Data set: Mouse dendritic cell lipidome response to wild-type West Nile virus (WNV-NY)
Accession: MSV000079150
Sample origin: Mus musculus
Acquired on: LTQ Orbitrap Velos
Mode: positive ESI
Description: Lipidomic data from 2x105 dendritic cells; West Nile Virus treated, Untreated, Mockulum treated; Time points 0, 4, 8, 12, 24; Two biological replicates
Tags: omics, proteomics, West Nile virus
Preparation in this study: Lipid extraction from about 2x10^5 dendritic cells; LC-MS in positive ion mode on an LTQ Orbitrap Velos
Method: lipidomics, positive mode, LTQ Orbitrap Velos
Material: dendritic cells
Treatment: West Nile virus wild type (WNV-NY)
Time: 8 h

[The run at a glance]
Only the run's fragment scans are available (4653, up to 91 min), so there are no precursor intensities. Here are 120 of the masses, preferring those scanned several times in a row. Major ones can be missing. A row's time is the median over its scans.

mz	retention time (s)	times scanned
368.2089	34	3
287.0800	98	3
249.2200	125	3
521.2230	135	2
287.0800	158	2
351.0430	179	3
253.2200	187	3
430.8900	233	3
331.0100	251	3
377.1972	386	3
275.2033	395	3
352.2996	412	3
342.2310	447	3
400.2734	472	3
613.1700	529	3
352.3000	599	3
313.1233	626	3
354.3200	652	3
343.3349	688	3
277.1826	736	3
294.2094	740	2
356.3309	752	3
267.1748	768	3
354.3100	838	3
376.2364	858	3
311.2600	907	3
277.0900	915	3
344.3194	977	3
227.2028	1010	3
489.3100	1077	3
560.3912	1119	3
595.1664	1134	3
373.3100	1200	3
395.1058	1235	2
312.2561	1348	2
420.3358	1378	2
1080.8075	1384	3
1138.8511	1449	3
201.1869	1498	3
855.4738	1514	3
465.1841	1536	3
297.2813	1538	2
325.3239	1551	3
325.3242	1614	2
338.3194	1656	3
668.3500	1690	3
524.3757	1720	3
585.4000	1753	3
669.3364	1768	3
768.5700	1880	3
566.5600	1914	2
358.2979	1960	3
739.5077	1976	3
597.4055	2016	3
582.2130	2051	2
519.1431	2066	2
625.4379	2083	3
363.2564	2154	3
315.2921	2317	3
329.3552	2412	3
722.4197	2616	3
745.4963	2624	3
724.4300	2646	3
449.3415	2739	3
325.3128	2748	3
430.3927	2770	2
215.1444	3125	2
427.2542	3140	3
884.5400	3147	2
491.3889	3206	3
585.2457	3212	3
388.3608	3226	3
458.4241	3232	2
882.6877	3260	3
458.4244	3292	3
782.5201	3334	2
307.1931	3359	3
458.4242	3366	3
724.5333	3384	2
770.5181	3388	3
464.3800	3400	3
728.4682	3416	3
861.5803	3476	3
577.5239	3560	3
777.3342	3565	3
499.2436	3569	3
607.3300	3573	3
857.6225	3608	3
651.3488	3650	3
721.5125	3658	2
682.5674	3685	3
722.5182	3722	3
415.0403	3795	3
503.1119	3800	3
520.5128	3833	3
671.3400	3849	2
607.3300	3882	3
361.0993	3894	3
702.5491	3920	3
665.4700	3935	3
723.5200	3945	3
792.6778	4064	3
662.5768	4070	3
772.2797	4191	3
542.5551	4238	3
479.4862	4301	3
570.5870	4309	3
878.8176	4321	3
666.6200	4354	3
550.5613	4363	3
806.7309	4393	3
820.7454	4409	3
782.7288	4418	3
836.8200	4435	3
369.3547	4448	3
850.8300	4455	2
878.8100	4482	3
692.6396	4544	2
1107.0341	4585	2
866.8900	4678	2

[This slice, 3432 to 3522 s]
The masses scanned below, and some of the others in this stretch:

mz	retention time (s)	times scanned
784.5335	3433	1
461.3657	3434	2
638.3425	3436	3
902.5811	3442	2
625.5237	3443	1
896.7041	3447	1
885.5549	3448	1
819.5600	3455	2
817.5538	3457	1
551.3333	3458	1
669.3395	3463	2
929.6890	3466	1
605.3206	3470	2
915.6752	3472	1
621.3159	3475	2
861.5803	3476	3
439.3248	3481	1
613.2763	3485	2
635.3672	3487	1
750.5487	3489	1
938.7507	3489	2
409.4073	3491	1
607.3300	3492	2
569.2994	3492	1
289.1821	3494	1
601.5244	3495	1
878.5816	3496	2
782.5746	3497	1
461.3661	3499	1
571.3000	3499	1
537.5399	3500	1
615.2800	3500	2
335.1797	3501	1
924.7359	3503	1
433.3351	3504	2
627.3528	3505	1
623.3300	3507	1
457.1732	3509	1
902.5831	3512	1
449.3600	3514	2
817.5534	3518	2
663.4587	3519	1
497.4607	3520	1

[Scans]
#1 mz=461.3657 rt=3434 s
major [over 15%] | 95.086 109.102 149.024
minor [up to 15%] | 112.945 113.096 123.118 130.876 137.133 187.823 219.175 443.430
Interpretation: Peaks explained: 149.024 C8H5O3+, 109.102 C8H13+. C29H49O4+; most likely C29H48O4 as [M+H]+. No structure assigned. Class: Benzene and substituted derivatives.
Ranked candidates for C29H48O4 [M+H]+:
- 1-O-decyl 2-O-undecyl benzene-1,2-dicarboxylate, CCCCCCCCCCCOC(=O)c1ccccc1C(=O)OCCCCCCCCCC, p=0.19
- 2-henicosoxycarbonylbenzoic acid, CCCCCCCCCCCCCCCCCCCCCOC(=O)c1ccccc1C(=O)O, p=0.07
- 1-O-decyl 2-O-(9-methyldecyl) benzene-1,2-dicarboxylate, CCCCCCCCCCOC(=O)c1ccccc1C(=O)OCCCCCCCCC(C)C, p=0.03
- none of these, p=0.71

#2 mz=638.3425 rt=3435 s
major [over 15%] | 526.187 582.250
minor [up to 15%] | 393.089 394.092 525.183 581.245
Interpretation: Ion formula probably C33H54NO7P2+. Another ion of the same compound would help confirm this. Some main peaks are unassigned, so the spectrum may be mixed.

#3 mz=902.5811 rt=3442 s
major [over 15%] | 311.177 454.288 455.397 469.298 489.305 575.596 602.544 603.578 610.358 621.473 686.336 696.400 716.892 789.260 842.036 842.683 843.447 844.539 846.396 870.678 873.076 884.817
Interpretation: Ion formula probably C47H85NO13P+. Another ion of the same compound would help confirm this.

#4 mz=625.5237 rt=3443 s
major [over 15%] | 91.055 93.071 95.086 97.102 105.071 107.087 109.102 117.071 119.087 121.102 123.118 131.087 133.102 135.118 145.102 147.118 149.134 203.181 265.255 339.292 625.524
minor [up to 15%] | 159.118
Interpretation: C41H69O4+; most likely C41H70O5 as [M+H-H2O]+. No structure assigned. Class: Glycerolipids.

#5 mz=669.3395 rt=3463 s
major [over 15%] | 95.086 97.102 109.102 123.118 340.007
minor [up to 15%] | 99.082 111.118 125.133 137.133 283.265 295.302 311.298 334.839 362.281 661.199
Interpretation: Ion formula probably C34H55O9P2+. This spectrum alone may not be enough to confirm it.

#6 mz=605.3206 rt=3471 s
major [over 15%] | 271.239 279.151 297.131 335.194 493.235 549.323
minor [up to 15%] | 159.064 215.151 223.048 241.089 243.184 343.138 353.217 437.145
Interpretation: Ion formula C33H51O6P2+; adduct and structure open. A better scan would help confirm this.

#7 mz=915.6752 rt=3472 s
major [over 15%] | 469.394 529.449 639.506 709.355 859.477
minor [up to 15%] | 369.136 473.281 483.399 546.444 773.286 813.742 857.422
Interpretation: Ion formula probably C56H92NaO8+.

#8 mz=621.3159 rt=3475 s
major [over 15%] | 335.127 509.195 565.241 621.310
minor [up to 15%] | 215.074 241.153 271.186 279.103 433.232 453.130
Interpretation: Ion formula C33H51O7P2+; adduct and structure open. A better scan would help confirm this. Some main peaks are unassigned, so the spectrum may be mixed.

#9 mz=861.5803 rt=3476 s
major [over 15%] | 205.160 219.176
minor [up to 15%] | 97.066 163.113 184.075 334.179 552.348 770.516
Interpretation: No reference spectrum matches. No confident formula. By mass alone: 163.113 C11H15O+, 97.066 C6H9O+.

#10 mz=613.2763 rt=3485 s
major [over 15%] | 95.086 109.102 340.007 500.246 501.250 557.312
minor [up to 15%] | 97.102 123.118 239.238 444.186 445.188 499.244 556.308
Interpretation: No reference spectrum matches. No confident formula. By mass alone: 123.118 C9H15+, 109.102 C8H13+, 97.102 C7H13+, 95.086 C7H11+.

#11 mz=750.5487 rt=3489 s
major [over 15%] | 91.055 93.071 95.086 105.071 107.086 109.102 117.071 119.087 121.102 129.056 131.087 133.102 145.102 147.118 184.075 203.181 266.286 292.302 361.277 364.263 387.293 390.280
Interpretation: Ion formula C43H77NO7P+; adduct and structure open. Class: Glycerophospholipids.

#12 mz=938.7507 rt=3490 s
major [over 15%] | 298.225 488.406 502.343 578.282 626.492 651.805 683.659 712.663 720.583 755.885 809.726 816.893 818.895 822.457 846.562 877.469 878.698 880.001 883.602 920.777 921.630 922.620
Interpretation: Ion formula probably C58H100NO8+. Another ion of the same compound would help confirm this.

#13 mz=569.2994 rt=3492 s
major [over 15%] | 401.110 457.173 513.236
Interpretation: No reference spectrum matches. Candidate ion formulas, none certain: C29H45O11+, score 0.31. Losses from the precursor: C4H8 to 513.236.

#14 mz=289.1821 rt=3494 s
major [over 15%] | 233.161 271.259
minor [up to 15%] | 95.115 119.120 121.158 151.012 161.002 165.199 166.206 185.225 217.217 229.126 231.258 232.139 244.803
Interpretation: Ion formula probably C18H25O3+. A better scan would help confirm this. Some main peaks are unassigned, so the spectrum may be mixed.

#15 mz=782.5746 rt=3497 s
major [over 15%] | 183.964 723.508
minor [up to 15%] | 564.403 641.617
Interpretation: Ion formula probably C44H81NO8P+. A better scan would help confirm this.

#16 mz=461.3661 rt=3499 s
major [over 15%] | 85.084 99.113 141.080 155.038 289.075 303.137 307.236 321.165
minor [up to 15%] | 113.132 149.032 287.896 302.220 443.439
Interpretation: Ion formula probably C29H49O4+. A better scan would help confirm this. Some main peaks are unassigned, so the spectrum may be mixed.

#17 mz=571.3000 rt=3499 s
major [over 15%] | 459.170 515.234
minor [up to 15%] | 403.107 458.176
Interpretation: [M+Na]+ of C27H50O7P2; a weak lead is Belfosdil, CCCCOP(=O)(CC(CCOc1ccccc1)CP(=O)(OCCCC)OCCCC)OCCCC or something close to it. Class: Organic phosphonic acids and derivatives.
Ranked candidates for C27H50O7P2 [M+Na]+:
- Belfosdil, CCCCOP(=O)(CC(CCOc1ccccc1)CP(=O)(OCCCC)OCCCC)OCCCC, p=0.29
- none of these, p=0.71

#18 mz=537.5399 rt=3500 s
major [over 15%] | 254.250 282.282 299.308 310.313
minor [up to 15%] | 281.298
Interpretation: Fragments: 310.313 C20H40NO+, 282.282 C18H36NO+. C34H69N2O2+; most likely C34H68N2O2 as [M+H]+. No structure assigned. Class: Fatty Acyls.

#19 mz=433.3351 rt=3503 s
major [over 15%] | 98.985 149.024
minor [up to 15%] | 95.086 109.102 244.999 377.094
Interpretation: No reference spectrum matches. Candidate ion formulas, none certain: C27H45O4+, score 0.68. The first would be C27H44O4 as [M+H]+. By mass alone: 109.102 C8H13+, 95.086 C7H11+.

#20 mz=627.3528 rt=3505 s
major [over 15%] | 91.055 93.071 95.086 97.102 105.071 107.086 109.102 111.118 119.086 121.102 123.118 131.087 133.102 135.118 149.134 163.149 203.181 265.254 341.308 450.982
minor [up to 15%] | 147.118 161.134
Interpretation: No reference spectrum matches. Candidate ion formulas, none certain: C43H47O4+, score 0.16; C31H51N2O11+, score 0.10. By mass alone: 121.102 C9H13+, 109.102 C8H13+, 107.086 C8H11+, 95.086 C7H11+, 93.071 C7H9+.

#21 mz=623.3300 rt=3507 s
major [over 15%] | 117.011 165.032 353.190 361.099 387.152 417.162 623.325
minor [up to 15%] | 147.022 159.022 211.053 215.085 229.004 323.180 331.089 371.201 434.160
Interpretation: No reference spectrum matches. Candidate ion formulas, none certain: C33H53O7P2+, score 0.27.

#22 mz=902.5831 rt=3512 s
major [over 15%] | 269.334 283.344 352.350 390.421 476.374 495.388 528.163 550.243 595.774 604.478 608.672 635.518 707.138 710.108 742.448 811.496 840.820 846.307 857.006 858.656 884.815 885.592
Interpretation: Ion formula probably C47H85NO13P+.

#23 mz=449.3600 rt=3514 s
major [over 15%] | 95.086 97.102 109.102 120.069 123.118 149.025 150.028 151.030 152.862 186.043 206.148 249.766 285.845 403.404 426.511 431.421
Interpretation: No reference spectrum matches. No confident formula. By mass alone: 123.118 C9H15+, 109.102 C8H13+, 97.102 C7H13+, 95.086 C7H11+.

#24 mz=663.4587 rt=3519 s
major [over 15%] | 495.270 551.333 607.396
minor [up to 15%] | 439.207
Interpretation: Likely Tris(2,4-di-tert-butylphenyl)phosphate, CC(C)(C)c1ccc(OP(=O)(Oc2ccc(C(C)(C)C)cc2C(C)(C)C)Oc2ccc(C(C)(C)C)cc2C(C)(C)C)c(C(C)(C)C)c1 (C42H63O4P, [M+H]+). Class: Organic phosphoric acids and derivatives.
Ranked candidates for C42H63O4P [M+H]+:
- Tris(2,4-di-tert-butylphenyl)phosphate, CC(C)(C)c1ccc(OP(=O)(Oc2ccc(C(C)(C)C)cc2C(C)(C)C)Oc2ccc(C(C)(C)C)cc2C(C)(C)C)c(C(C)(C)C)c1, p=0.80
- tris(3,5-ditert-butylphenyl) phosphate, CC(C)(C)c1cc(OP(=O)(Oc2cc(C(C)(C)C)cc(C(C)(C)C)c2)Oc2cc(C(C)(C)C)cc(C(C)(C)C)c2)cc(C(C)(C)C)c1, p=0.04
- none of these, p=0.16

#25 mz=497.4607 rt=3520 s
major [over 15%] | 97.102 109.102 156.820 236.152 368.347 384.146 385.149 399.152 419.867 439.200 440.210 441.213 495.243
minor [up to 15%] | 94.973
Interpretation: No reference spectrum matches. No confident formula. By mass alone: 109.102 C8H13+, 97.102 C7H13+.

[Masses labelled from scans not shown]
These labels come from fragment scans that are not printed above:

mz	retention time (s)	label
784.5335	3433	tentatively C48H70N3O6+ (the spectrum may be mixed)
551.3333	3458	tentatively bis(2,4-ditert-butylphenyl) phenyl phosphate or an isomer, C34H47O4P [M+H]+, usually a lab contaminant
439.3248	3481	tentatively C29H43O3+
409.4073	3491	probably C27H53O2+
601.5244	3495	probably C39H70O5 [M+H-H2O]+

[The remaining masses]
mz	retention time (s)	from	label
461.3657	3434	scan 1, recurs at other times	probably C29H48O4 [M+H]+ (perhaps background, or a peak's tail)
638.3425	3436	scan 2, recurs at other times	tentatively C33H54NO7P2+ (the spectrum may be mixed) (perhaps background, or a peak's tail)
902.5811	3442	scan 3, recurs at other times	tentatively C47H85NO13P+ (perhaps background, or a peak's tail)
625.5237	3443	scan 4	probably C41H70O5 [M+H-H2O]+
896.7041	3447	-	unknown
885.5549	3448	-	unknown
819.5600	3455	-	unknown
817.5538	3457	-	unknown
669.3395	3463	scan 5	tentatively C34H55O9P2+
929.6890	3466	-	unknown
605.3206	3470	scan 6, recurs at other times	probably C33H51O6P2+ (perhaps background, or a peak's tail)
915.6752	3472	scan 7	tentatively C56H92NaO8+
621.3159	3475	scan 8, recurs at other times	probably C33H51O7P2+ (the spectrum may be mixed) (perhaps background, or a peak's tail)
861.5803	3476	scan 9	unknown
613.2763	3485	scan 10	unknown
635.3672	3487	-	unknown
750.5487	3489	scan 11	C43H77NO7P+
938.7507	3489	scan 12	tentatively C58H100NO8+
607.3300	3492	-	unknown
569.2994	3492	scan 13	unknown
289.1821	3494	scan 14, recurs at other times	tentatively C18H25O3+ (the spectrum may be mixed) (perhaps background, or a peak's tail)
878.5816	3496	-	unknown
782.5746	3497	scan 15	tentatively C44H81NO8P+
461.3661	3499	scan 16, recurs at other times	tentatively C29H49O4+ (the spectrum may be mixed) (perhaps background, or a peak's tail)
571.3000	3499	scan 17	tentatively Belfosdil or an isomer, C27H50O7P2 [M+Na]+
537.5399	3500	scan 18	probably C34H68N2O2 [M+H]+
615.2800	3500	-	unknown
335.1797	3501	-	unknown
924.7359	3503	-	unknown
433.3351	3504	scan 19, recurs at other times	unknown (perhaps background, or a peak's tail)
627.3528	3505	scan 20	unknown
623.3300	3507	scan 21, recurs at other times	unknown (perhaps background, or a peak's tail)
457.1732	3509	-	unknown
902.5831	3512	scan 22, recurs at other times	tentatively C47H85NO13P+ (perhaps background, or a peak's tail)
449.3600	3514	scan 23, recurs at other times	unknown (perhaps background, or a peak's tail)
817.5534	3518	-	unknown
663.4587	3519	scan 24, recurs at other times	likely Tris(2,4-di-tert-butylphenyl)phosphate, C42H63O4P [M+H]+, usually a lab contaminant (perhaps background, or a peak's tail)
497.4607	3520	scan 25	unknown